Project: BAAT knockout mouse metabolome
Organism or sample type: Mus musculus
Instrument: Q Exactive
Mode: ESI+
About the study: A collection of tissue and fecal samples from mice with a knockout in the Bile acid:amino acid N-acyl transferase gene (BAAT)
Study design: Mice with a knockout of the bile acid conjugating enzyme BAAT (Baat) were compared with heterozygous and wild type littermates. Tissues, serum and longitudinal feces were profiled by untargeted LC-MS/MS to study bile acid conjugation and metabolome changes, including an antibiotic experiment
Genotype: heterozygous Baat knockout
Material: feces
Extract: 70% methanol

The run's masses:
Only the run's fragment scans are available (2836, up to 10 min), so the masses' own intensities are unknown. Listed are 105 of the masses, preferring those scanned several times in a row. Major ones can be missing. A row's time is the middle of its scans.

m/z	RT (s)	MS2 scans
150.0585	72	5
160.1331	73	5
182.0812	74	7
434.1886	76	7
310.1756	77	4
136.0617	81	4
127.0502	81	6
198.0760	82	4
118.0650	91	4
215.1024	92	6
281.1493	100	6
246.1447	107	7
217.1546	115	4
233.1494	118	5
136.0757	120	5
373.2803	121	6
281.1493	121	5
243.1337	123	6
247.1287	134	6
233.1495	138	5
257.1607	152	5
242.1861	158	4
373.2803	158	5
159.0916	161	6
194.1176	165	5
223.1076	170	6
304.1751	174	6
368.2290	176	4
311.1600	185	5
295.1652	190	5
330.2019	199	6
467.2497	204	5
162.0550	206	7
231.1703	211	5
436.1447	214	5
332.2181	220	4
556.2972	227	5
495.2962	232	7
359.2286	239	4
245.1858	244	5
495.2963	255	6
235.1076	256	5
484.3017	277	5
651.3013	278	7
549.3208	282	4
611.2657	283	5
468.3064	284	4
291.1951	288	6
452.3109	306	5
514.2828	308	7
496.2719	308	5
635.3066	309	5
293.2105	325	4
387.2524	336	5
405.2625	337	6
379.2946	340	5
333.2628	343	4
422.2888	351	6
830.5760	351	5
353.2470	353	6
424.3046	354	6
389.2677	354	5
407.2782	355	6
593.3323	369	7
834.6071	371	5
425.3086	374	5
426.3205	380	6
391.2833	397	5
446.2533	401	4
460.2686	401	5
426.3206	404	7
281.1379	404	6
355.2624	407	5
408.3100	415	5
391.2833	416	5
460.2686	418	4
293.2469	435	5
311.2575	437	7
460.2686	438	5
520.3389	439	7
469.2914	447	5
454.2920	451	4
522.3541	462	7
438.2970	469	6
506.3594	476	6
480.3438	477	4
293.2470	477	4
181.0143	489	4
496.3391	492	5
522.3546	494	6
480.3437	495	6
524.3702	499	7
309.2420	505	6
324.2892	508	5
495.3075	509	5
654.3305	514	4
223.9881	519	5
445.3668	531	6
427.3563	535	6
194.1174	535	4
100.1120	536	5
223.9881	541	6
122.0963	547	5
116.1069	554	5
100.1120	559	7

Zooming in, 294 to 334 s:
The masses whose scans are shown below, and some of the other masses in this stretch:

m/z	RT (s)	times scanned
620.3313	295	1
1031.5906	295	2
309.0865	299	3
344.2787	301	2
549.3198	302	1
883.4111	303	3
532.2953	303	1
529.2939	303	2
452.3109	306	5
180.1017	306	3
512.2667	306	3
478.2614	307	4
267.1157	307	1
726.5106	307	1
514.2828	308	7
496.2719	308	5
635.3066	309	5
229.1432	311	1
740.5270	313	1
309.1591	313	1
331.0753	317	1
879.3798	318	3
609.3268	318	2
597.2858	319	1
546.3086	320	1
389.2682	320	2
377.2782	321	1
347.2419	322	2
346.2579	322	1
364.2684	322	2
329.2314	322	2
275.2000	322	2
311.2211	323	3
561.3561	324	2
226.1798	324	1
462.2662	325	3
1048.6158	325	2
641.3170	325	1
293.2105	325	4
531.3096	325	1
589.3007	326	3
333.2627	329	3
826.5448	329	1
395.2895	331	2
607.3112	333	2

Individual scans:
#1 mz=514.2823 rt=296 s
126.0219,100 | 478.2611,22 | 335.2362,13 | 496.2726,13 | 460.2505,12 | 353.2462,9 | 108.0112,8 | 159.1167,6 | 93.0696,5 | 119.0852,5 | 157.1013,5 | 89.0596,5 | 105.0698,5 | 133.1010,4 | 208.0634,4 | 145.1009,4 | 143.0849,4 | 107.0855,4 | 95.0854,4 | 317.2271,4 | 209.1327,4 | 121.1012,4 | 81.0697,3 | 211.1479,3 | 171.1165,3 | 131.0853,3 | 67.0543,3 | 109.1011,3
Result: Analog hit: taurohyocholic acid | CC(CCC(=O)NCCS(=O)(=O)O)C1CCC2C3C(O)C(O)C4CC(O)CCC4(C)C3CCC12C | [M+H-H2O]+ | delta +15.9949 | +O. That gives C26H44NO7S+. Likely change: an extra oxygen (hydroxylated or oxidized form). The link is tentative.
Fragment ions:
353.2462: C24H33O2+
335.2362: C24H31O+
211.1479: C16H19+
209.1327: C16H17+
208.0634: C7H14NO4S+
171.1165: C13H15+
159.1167: C12H15+
157.1013: C12H13+
145.1009: C11H13+
143.0849: C11H11+
133.1010: C10H13+
131.0853: C10H11+
126.0219: C2H8NO3S+
121.1012: C9H13+
119.0852: C9H11+
109.1011: C8H13+
108.0112: C2H6NO2S+
107.0855: C8H11+
105.0698: C8H9+
95.0854: C7H11+
93.0696: C7H9+
81.0697: C6H9+
67.0543: C5H7+

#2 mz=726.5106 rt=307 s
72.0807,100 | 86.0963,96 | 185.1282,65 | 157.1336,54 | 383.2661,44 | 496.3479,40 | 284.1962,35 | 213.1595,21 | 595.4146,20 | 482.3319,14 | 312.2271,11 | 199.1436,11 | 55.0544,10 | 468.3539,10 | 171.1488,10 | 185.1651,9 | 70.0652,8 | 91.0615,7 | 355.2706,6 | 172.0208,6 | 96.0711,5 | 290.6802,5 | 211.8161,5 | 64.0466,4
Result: Likely formula C36H67N7O8 ([M+H]+, ion C36H68N7O8+). Class: Carboxylic acids and derivatives.
Fragment ions:
595.4146: C30H55N6O6+
496.3479: C25H46N5O5+
482.3319: C24H44N5O5+
355.2706: C18H35N4O3+
312.2271: C16H30N3O3+
284.1962: C14H26N3O3+
213.1595: C11H21N2O2+
199.1436: C10H19N2O2+
185.1651: C10H21N2O+
185.1282: C9H17N2O2+
171.1488: C9H19N2O+
157.1336: C8H17N2O+
86.0963: C5H12N+
72.0807: C4H10N+
70.0652: C4H8N+
55.0544: C4H7+

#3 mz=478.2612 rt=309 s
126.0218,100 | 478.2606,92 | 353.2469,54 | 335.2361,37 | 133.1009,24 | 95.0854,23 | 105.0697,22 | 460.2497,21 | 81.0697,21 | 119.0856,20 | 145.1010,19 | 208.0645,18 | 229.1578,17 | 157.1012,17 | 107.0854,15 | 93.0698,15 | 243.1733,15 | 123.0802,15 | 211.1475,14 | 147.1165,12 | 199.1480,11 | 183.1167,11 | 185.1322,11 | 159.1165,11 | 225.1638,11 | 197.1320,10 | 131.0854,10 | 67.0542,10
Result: The ion is C26H40NO5S+. Class: Steroids and steroid derivatives.
Fragment ions:
478.2606: precursor
460.2497: C26H38NO4S+ (H2O lost)
353.2469: C24H33O2+
335.2361: C24H31O+
243.1733: C17H23O+
229.1578: C16H21O+
225.1638: C17H21+
211.1475: C16H19+
208.0645: C7H14NO4S+
199.1480: C15H19+
197.1320: C15H17+
185.1322: C14H17+
183.1167: C14H15+
159.1165: C12H15+
157.1012: C12H13+
147.1165: C11H15+
145.1010: C11H13+
133.1009: C10H13+
131.0854: C10H11+
126.0218: C2H8NO3S+
123.0802: C8H11O+
119.0856: C9H11+
107.0854: C8H11+
105.0697: C8H9+
95.0854: C7H11+
93.0698: C7H9+
81.0697: C6H9+
67.0542: C5H7+

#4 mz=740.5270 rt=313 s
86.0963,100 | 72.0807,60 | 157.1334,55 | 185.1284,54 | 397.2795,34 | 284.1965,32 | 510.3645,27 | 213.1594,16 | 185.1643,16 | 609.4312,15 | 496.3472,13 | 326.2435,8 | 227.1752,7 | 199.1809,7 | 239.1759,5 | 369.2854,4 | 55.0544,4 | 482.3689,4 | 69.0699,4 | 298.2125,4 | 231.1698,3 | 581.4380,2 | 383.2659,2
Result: Likely formula C37H69N7O8 ([M+H]+, ion C37H70N7O8+). Class: Carboxylic acids and derivatives.
Fragment ions:
609.4312: C31H57N6O6+
510.3645: C26H48N5O5+
496.3472: C25H46N5O5+
369.2854: C19H37N4O3+
326.2435: C17H32N3O3+
284.1965: C14H26N3O3+
239.1759: C13H23N2O2+
227.1752: C12H23N2O2+
213.1594: C11H21N2O2+
199.1809: C11H23N2O+
185.1643: C10H21N2O+
185.1284: C9H17N2O2+
157.1334: C8H17N2O+
86.0963: C5H12N+
72.0807: C4H10N+
55.0544: C4H7+

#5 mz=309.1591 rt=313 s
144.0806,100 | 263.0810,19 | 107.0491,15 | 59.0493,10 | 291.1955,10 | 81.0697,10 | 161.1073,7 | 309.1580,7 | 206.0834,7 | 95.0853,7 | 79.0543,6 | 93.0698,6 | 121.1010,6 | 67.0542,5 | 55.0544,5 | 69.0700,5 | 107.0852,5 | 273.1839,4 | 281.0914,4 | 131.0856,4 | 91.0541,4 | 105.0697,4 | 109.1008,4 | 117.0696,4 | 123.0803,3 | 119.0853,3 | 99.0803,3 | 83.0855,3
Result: Likely formula C19H20N2O2 ([M+H]+, ion C19H21N2O2+). Class: Indoles and derivatives.
Fragment ions:
309.1580: precursor
161.1073: C10H13N2+
144.0806: C10H10N+
121.1010: C9H13+
107.0852: C8H11+
107.0491: C7H7O+
95.0853: C7H11+
93.0698: C7H9+
81.0697: C6H9+
79.0543: C6H7+
69.0700: C5H9+
67.0542: C5H7+
59.0493: C3H7O+
55.0544: C4H7+
Possible structures for C19H20N2O2 [M+H]+ (probability):
3-(4-hydroxyphenyl)-N-[2-(1H-indol-3-yl)ethyl]propanamide, O=C(CCc1ccc(O)cc1)NCCc1c[nH]c2ccccc12 (in silico): 17%
other: 83%

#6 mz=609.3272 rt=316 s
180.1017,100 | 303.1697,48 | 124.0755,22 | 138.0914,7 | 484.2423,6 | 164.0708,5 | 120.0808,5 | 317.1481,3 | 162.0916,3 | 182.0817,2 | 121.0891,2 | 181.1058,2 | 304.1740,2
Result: Likely formula C33H44N4O7 ([M+H]+, ion C33H45N4O7+). Class: Tetrapyrroles and derivatives.
Fragment ions:
484.2423: C26H34N3O6+
303.1697: C17H23N2O3+
180.1017: C10H14NO2+
164.0708: C9H10NO2+
138.0914: C8H12NO+
124.0755: C7H10NO+
120.0808: C8H10N+

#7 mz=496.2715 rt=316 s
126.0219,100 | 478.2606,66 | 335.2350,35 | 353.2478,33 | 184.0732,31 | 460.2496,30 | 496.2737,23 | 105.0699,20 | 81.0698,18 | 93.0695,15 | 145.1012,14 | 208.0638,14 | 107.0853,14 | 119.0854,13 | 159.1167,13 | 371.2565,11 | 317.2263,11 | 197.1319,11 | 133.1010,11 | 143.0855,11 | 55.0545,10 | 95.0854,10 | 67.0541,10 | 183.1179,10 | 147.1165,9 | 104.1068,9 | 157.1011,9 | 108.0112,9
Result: Precursor loses H2O to 478.2606, 2 H2O to 460.2496. Small ions: 159.1167 C12H15+, 157.1011 C12H13+, 147.1165 C11H15+, 145.1012 C11H13+, 143.0855 C11H11+, 133.1010 C10H13+, 119.0854 C9H11+, 107.0853 C8H11+, 105.0699 C8H9+, 104.1068 C5H14NO+, 95.0854 C7H11+, 93.0695 C7H9+, 81.0698 C6H9+, 67.0541 C5H7+, 55.0545 C4H7+. No formula scored well. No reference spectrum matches.

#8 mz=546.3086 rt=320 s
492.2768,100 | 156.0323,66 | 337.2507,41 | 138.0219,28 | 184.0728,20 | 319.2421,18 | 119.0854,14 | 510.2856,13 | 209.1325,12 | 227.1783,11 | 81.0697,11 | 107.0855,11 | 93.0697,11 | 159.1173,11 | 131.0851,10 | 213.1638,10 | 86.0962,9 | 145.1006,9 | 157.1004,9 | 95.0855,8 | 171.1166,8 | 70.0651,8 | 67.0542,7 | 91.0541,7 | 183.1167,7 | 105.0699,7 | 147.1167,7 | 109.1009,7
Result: Likely formula C27H47NO8S ([M+H]+, ion C27H48NO8S+). Class: Steroids and steroid derivatives.
Fragment ions:
510.2856: C27H44NO6S+ (2 H2O lost)
492.2768: C27H42NO5S+ (3 H2O lost)
337.2507: C24H33O+
319.2421: C24H31+
227.1783: C17H23+
213.1638: C16H21+
209.1325: C16H17+
183.1167: C14H15+
171.1166: C13H15+
159.1173: C12H15+
157.1004: C12H13+
156.0323: C3H10NO4S+
147.1167: C11H15+
145.1006: C11H13+
138.0219: C3H8NO3S+
131.0851: C10H11+
119.0854: C9H11+
109.1009: C8H13+
107.0855: C8H11+
105.0699: C8H9+
95.0855: C7H11+
93.0697: C7H9+
91.0541: C7H7+
86.0962: C5H12N+
81.0697: C6H9+
70.0651: C4H8N+
67.0542: C5H7+
Possible structures for C27H47NO8S [M+H]+ (probability):
CC(CCC(=O)NC(CO)CS(=O)(=O)O)C1CCC2C3C(O)CC4CC(O)CCC4(C)C3CC(O)C12C: 45%
CC(CCC(=O)NCC(O)CS(=O)(=O)O)C1CCC2C3C(O)CC4CC(O)CCC4(C)C3CC(O)C12C (in silico): 7%
other: 48%

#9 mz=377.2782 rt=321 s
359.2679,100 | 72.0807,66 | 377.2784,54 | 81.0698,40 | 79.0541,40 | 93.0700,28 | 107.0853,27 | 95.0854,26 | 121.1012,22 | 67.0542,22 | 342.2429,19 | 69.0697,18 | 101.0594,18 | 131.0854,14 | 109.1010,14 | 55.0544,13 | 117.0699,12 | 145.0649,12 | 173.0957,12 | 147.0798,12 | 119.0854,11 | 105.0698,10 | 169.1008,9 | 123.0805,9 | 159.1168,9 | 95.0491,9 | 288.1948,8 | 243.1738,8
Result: Likely formula C22H36N2O3 ([M+H]+, ion C22H37N2O3+).
Fragment ions:
377.2784: precursor
359.2679: C22H35N2O2+ (H2O lost)
342.2429: C22H32NO2+ (H2O + NH3 lost)
288.1948: C18H26NO2+ (C4H11NO lost)
243.1738: C17H23O+
173.0957: C12H13O+
169.1008: C13H13+
159.1168: C12H15+
147.0798: C10H11O+
145.0649: C10H9O+
131.0854: C10H11+
123.0805: C8H11O+
121.1012: C9H13+
119.0854: C9H11+
117.0699: C9H9+
109.1010: C8H13+
107.0853: C8H11+
105.0698: C8H9+
101.0594: C5H9O2+
95.0854: C7H11+
95.0491: C6H7O+
93.0700: C7H9+
81.0698: C6H9+
79.0541: C6H7+
72.0807: C4H10N+
69.0697: C5H9+
67.0542: C5H7+
55.0544: C4H7+

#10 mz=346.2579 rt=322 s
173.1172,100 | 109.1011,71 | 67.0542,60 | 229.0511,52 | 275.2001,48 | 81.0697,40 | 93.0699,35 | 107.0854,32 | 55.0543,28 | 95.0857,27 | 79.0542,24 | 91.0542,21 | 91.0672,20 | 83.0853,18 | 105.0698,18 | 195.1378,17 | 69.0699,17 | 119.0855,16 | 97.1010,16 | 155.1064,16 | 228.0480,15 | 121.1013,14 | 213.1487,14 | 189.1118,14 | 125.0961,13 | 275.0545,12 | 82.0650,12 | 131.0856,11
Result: Likely formula C18H32O5 ([M+NH4]+, ion C18H36NO5+). Class: Fatty Acyls.
Fragment ions:
275.2001: C18H27O2+
213.1487: C12H21O3+
189.1118: C9H17O4+
173.1172: C9H17O3+
155.1064: C9H15O2+
131.0856: C10H11+
125.0961: C8H13O+
121.1013: C9H13+
119.0855: C9H11+
109.1011: C8H13+
107.0854: C8H11+
105.0698: C8H9+
97.1010: C7H13+
95.0857: C7H11+
93.0699: C7H9+
91.0542: C7H7+
83.0853: C6H11+
81.0697: C6H9+
79.0542: C6H7+
69.0699: C5H9+
67.0542: C5H7+
55.0543: C4H7+

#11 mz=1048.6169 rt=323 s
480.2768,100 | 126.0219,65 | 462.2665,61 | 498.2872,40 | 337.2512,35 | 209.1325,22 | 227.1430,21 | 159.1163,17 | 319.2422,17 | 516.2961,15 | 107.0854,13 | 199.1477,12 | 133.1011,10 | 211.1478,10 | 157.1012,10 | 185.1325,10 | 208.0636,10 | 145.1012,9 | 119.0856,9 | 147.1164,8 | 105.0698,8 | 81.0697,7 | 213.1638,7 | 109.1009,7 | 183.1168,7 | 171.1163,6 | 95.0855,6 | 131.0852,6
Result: The ion is C52H94N3O14S2+. Another ion of the same compound would help confirm this.
Fragment ions:
227.1430: C16H19O+
213.1638: C16H21+
211.1478: C16H19+
208.0636: C7H14NO4S+
199.1477: C15H19+
185.1325: C14H17+
183.1168: C14H15+
171.1163: C13H15+
159.1163: C12H15+
157.1012: C12H13+
147.1164: C11H15+
145.1012: C11H13+
133.1011: C10H13+
131.0852: C10H11+
126.0219: C2H8NO3S+
119.0856: C9H11+
109.1009: C8H13+
107.0854: C8H11+
105.0698: C8H9+
95.0855: C7H11+
81.0697: C6H9+

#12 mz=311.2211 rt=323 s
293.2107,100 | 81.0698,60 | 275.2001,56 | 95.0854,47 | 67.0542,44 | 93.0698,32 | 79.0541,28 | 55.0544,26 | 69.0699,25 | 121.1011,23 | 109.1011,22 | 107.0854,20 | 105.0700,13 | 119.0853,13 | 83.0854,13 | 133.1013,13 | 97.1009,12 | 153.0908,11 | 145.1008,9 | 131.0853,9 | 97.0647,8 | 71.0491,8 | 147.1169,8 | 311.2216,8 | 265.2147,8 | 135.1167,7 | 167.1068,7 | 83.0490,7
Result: Elutes with scan 10, and the two masses fit one molecule, C18H32O5, as [M+NH4]+ there and [M+H-H2O]+ here. The ion is then C18H31O4+.
Fragment ions:
311.2216: precursor
293.2107: C18H29O3+ (H2O lost)
275.2001: C18H27O2+ (2 H2O lost)
167.1068: C10H15O2+
153.0908: C9H13O2+
147.1169: C11H15+
145.1008: C11H13+
135.1167: C10H15+
133.1013: C10H13+
131.0853: C10H11+
121.1011: C9H13+
119.0853: C9H11+
109.1011: C8H13+
107.0854: C8H11+
105.0700: C8H9+
97.1009: C7H13+
97.0647: C6H9O+
95.0854: C7H11+
93.0698: C7H9+
83.0854: C6H11+
83.0490: C5H7O+
81.0698: C6H9+
79.0541: C6H7+
71.0491: C4H7O+
69.0699: C5H9+
67.0542: C5H7+
55.0544: C4H7+

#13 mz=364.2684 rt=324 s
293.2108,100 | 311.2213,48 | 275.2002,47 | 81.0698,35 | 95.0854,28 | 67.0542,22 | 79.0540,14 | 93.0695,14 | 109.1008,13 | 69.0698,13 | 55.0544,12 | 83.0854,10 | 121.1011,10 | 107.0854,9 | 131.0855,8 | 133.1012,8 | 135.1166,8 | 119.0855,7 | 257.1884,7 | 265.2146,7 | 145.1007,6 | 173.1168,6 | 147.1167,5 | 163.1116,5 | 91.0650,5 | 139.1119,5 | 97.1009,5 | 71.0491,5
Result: Likely formula C18H34O6 ([M+NH4]+, ion C18H38NO6+). Class: Fatty Acyls.
Fragment ions:
311.2213: C18H31O4+ (2 H2O + NH3 lost)
293.2108: C18H29O3+
275.2002: C18H27O2+
173.1168: C9H17O3+
163.1116: C11H15O+
147.1167: C11H15+
145.1007: C11H13+
139.1119: C9H15O+
135.1166: C10H15+
133.1012: C10H13+
131.0855: C10H11+
121.1011: C9H13+
119.0855: C9H11+
109.1008: C8H13+
107.0854: C8H11+
97.1009: C7H13+
95.0854: C7H11+
93.0695: C7H9+
83.0854: C6H11+
81.0698: C6H9+
79.0540: C6H7+
71.0491: C4H7O+
69.0698: C5H9+
67.0542: C5H7+
55.0544: C4H7+
Possible structures for C18H34O6 [M+NH4]+ (probability):
Phloionic acid, O=C(O)CCCCCCCC(O)C(O)CCCCCCCC(=O)O: 46%
other: 54%

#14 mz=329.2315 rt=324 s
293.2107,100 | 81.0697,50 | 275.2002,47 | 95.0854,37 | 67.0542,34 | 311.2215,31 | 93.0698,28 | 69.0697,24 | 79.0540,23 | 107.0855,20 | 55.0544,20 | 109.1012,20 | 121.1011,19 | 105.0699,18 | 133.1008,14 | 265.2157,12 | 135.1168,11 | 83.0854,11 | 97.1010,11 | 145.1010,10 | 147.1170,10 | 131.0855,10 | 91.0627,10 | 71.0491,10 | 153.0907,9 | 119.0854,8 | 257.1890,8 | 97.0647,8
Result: Comes out with scan 10, and together they fit one molecule, C18H32O5, as [M+NH4]+ there and [M+H]+ here. So this ion is probably C18H33O5+.
Fragment ions:
311.2215: C18H31O4+ (H2O lost)
293.2107: C18H29O3+ (2 H2O lost)
275.2002: C18H27O2+ (3 H2O lost)
265.2157: C17H29O2+ (CH2O2 + H2O lost)
257.1890: C18H25O+
153.0907: C9H13O2+
147.1170: C11H15+
145.1010: C11H13+
135.1168: C10H15+
133.1008: C10H13+
131.0855: C10H11+
121.1011: C9H13+
119.0854: C9H11+
109.1012: C8H13+
107.0855: C8H11+
105.0699: C8H9+
97.1010: C7H13+
97.0647: C6H9O+
95.0854: C7H11+
93.0698: C7H9+
83.0854: C6H11+
81.0697: C6H9+
79.0540: C6H7+
71.0491: C4H7O+
69.0697: C5H9+
67.0542: C5H7+
55.0544: C4H7+

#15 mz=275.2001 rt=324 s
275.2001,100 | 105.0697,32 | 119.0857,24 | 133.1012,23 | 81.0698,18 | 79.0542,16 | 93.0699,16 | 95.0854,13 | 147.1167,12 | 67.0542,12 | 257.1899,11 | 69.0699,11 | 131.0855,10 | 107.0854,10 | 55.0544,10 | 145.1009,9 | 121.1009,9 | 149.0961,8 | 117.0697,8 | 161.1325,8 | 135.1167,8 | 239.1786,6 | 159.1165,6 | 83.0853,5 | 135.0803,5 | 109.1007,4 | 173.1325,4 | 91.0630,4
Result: The ion is C18H27O2+. Class: Fatty Acyls.
Fragment ions:
275.2001: precursor
257.1899: C18H25O+ (H2O lost)
239.1786: C18H23+ (2 H2O lost)
173.1325: C13H17+
161.1325: C12H17+
159.1165: C12H15+
149.0961: C10H13O+
147.1167: C11H15+
145.1009: C11H13+
135.1167: C10H15+
135.0803: C9H11O+
133.1012: C10H13+
131.0855: C10H11+
121.1009: C9H13+
119.0857: C9H11+
117.0697: C9H9+
109.1007: C8H13+
107.0854: C8H11+
105.0697: C8H9+
95.0854: C7H11+
93.0699: C7H9+
83.0853: C6H11+
81.0698: C6H9+
79.0542: C6H7+
69.0699: C5H9+
67.0542: C5H7+
55.0544: C4H7+

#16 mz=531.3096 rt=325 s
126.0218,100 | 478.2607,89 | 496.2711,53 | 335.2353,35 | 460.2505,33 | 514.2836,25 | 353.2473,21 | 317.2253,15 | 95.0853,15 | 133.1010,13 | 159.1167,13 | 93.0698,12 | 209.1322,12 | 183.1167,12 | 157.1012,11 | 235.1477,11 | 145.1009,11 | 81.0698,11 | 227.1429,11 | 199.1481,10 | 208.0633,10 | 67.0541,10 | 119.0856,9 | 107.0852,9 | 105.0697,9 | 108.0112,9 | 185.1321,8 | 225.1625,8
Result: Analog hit: a known compound | CC(CCC(=O)O)C1CCC2C3C(O)CC4CC(NCCS(=O)(=O)O)CCC4(C)C3CC(O)C12C | [M+NH4]+ | delta -2.0157 | -H2. That gives C26H43NO7S ([M+NH4]+). Probably two fewer hydrogens (one more ring or double bond); the site is not known. The scaffold is a hypothesis.
Fragment ions:
514.2836: C26H44NO7S+ (NH3 lost)
496.2711: C26H42NO6S+ (H2O + NH3 lost)
478.2607: C26H40NO5S+ (2 H2O + NH3 lost)
460.2505: C26H38NO4S+
227.1429: C16H19O+
225.1625: C17H21+
199.1481: C15H19+
185.1321: C14H17+
183.1167: C14H15+
159.1167: C12H15+
157.1012: C12H13+
145.1009: C11H13+
133.1010: C10H13+
126.0218: C2H8NO3S+
119.0856: C9H11+
108.0112: C2H6NO2S+
107.0852: C8H11+
105.0697: C8H9+
95.0853: C7H11+
93.0698: C7H9+
81.0698: C6H9+

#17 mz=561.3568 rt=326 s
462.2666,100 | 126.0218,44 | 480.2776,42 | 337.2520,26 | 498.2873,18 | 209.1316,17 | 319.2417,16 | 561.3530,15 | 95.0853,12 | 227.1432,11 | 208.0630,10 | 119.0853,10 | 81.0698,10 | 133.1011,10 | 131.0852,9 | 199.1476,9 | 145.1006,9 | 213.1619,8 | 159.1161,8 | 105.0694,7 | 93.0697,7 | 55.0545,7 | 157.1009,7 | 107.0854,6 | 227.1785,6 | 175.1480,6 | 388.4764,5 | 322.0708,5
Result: Likely formula C28H49NO7S ([M+NH4]+, ion C28H53N2O7S+). Class: Steroids and steroid derivatives.
Fragment ions:
561.3530: precursor
498.2873: C26H44NO6S+
480.2776: C26H42NO5S+
462.2666: C26H40NO4S+
337.2520: C16H37N2O3S+
319.2417: C16H35N2O2S+
227.1785: C17H23+
227.1432: C16H19O+
208.0630: C7H14NO4S+
199.1476: C15H19+
175.1480: C13H19+
159.1161: C12H15+
157.1009: C12H13+
145.1006: C11H13+
133.1011: C10H13+
131.0852: C10H11+
126.0218: C2H8NO3S+
119.0853: C9H11+
107.0854: C8H11+
105.0694: C8H9+
95.0853: C7H11+
93.0697: C7H9+
81.0698: C6H9+
55.0545: C4H7+
Possible structures for C28H49NO7S [M+NH4]+ (probability):
CCOC1CCC2(C)C(C1)CC(O)C1C2CC(O)C2(C)C(C(C)CCC(=O)NCCS(=O)(=O)O)CCC12 (in silico): 7%
CCOC1CC2CC(O)CCC2(C)C2CC(O)C3(C)C(C(C)CCC(=O)NCCS(=O)(=O)O)CCC3C12 (in silico): 6%
other: 87%

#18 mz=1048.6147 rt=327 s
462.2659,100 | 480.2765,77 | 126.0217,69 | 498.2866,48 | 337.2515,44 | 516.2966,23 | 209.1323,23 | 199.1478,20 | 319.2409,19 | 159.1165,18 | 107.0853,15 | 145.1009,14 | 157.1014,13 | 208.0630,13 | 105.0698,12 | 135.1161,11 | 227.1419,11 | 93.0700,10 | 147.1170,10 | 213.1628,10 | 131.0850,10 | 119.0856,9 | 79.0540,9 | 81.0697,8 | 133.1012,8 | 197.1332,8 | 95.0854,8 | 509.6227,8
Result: [2M+NH4]+ of C26H45NO7S: Taurocholic acid, CC(CCC(=O)NCCS(=O)(=O)O)C1CCC2C3C(O)CC4CC(O)CCC4(C)C3CC(O)C12C, or an isomer much like it. Class: Steroids and steroid derivatives. Another ion of the same compound would help confirm this.
Fragment ions:
227.1419: C16H19O+
213.1628: C16H21+
208.0630: C7H14NO4S+
199.1478: C15H19+
159.1165: C12H15+
157.1014: C12H13+
147.1170: C11H15+
145.1009: C11H13+
135.1161: C10H15+
133.1012: C10H13+
131.0850: C10H11+
126.0217: C2H8NO3S+
119.0856: C9H11+
107.0853: C8H11+
105.0698: C8H9+
95.0854: C7H11+
93.0700: C7H9+
81.0697: C6H9+
79.0540: C6H7+

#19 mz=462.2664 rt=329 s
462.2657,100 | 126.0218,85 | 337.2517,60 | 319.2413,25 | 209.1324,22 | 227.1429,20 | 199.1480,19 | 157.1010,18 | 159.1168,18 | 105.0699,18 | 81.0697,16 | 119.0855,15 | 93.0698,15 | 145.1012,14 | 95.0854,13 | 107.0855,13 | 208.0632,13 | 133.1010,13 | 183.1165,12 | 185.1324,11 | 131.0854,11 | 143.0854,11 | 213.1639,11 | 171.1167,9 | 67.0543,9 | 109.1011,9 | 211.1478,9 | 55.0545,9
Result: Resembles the [M+H-2H2O]+ spectrum of Taurocholic acid (CC(CCC(=O)NCCS(=O)(=O)O)C1CCC2C3C(O)CC4CC(O)CCC4(C)C3CC(O)C12C, m/z 480.2778); the precursor differs by -H2O. That gives C26H40NO4S+. The link is tentative.
Fragment ions:
462.2657: precursor
337.2517: C24H33O+
319.2413: C24H31+
213.1639: C16H21+
211.1478: C16H19+
209.1324: C16H17+
208.0632: C7H14NO4S+
199.1480: C15H19+
185.1324: C14H17+
183.1165: C14H15+
171.1167: C13H15+
159.1168: C12H15+
157.1010: C12H13+
145.1012: C11H13+
143.0854: C11H11+
133.1010: C10H13+
131.0854: C10H11+
126.0218: C2H8NO3S+
119.0855: C9H11+
109.1011: C8H13+
107.0855: C8H11+
105.0699: C8H9+
95.0854: C7H11+
93.0698: C7H9+
81.0697: C6H9+
67.0543: C5H7+
55.0545: C4H7+

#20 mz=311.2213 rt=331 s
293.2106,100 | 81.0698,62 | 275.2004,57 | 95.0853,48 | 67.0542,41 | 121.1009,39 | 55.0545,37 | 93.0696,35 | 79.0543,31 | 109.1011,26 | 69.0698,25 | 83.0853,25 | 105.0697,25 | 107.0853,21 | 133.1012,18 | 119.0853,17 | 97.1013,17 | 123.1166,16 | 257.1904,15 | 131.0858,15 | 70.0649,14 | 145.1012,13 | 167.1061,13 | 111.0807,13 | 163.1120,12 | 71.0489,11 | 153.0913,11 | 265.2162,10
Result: Elutes with scan 10, and the two masses fit one molecule, C18H32O5, as [M+NH4]+ there and [M+H-H2O]+ here. That would make the ion C18H31O4+.
Fragment ions:
293.2106: C18H29O3+ (H2O lost)
275.2004: C18H27O2+ (2 H2O lost)
265.2162: C17H29O2+ (CH2O2 lost)
257.1904: C18H25O+ (3 H2O lost)
167.1061: C10H15O2+
163.1120: C11H15O+
153.0913: C9H13O2+
145.1012: C11H13+
133.1012: C10H13+
131.0858: C10H11+
123.1166: C9H15+
121.1009: C9H13+
119.0853: C9H11+
111.0807: C7H11O+
109.1011: C8H13+
107.0853: C8H11+
105.0697: C8H9+
97.1013: C7H13+
95.0853: C7H11+
93.0696: C7H9+
83.0853: C6H11+
81.0698: C6H9+
79.0543: C6H7+
71.0489: C4H7O+
69.0698: C5H9+
67.0542: C5H7+
55.0545: C4H7+

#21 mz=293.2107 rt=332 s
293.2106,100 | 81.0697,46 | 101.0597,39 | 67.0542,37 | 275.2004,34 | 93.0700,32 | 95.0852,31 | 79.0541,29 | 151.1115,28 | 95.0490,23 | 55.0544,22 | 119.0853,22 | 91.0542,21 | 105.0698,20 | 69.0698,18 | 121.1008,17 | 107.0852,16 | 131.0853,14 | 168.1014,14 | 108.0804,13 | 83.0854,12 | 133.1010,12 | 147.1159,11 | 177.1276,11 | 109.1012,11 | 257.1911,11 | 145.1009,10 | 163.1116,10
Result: Comes out with scan 10, and the two masses fit one molecule, C18H32O5, as [M+NH4]+ there and [M+H-2H2O]+ here. That would make the ion C18H29O3+.
Fragment ions:
293.2106: precursor
275.2004: C18H27O2+ (H2O lost)
177.1276: C12H17O+
163.1116: C11H15O+
151.1115: C10H15O+
147.1159: C11H15+
145.1009: C11H13+
133.1010: C10H13+
131.0853: C10H11+
121.1008: C9H13+
119.0853: C9H11+
109.1012: C8H13+
107.0852: C8H11+
105.0698: C8H9+
101.0597: C5H9O2+
95.0852: C7H11+
95.0490: C6H7O+
93.0700: C7H9+
91.0542: C7H7+
83.0854: C6H11+
81.0697: C6H9+
79.0541: C6H7+
69.0698: C5H9+
67.0542: C5H7+
55.0544: C4H7+

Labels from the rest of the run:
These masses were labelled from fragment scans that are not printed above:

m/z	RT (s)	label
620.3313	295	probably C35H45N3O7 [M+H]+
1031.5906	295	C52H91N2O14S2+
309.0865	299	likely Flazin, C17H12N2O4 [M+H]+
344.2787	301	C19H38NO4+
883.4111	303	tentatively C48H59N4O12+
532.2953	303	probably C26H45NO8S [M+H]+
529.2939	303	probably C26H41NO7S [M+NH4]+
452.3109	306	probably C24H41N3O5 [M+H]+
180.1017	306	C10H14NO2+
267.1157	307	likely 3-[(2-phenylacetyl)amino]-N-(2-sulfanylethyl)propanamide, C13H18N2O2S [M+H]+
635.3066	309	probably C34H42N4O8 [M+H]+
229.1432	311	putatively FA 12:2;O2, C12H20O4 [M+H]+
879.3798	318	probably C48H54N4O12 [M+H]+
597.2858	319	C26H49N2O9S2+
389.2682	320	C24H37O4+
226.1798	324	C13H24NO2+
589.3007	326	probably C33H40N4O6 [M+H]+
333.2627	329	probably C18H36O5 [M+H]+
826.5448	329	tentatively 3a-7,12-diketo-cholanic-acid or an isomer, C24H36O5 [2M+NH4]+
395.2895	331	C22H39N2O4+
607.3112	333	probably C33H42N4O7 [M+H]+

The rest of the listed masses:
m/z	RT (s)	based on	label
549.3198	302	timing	probably [M+NH4]+ of the molecule that gives 532.2953 (C26H45NO8S)
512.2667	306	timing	probably [M+H]+ of the molecule that gives 529.2939 (C26H41NO7S)
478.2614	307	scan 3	C26H40NO5S+
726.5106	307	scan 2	probably C36H67N7O8 [M+H]+
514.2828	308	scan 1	C26H44NO7S+
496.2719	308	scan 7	unknown
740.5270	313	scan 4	probably C37H69N7O8 [M+H]+
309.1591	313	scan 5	probably C19H20N2O2 [M+H]+
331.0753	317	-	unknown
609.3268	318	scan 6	probably C33H44N4O7 [M+H]+
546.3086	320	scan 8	probably C27H47NO8S [M+H]+
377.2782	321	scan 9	probably C22H36N2O3 [M+H]+
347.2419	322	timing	probably [M+H]+ of the molecule that gives 364.2684 (C18H34O6)
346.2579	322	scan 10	probably C18H32O5 [M+NH4]+
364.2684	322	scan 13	probably C18H34O6 [M+NH4]+
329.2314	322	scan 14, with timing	probably [M+H-H2O]+ of the molecule that gives 364.2684 (C18H34O6)
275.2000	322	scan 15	C18H27O2+
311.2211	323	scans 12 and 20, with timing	probably [M+H-2H2O]+ of the molecule that gives 364.2684 (C18H34O6)
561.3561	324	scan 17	probably C28H49NO7S [M+NH4]+
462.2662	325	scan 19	C26H40NO4S+
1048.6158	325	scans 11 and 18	likely Taurocholic acid or an isomer, C26H45NO7S [2M+NH4]+
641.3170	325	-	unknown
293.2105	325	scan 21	C18H29O3+
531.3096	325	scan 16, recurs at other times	probably C26H43NO7S [M+NH4]+ (perhaps background, or a peak's tail)

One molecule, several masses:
- At 303 s, 2 masses probably come from one molecule, C26H45NO8S: 532.2953 [M+H]+ and 549.3198 [M+NH4]+.
- At 303 s, 2 masses probably come from one molecule, C26H41NO7S: 529.2939 [M+NH4]+ and 512.2667 [M+H]+.
- At 322 s, 4 masses probably come from one molecule, C18H34O6: 364.2684 [M+NH4]+, 347.2419 [M+H]+, 329.2314 [M+H-H2O]+ and 311.2211 [M+H-2H2O]+.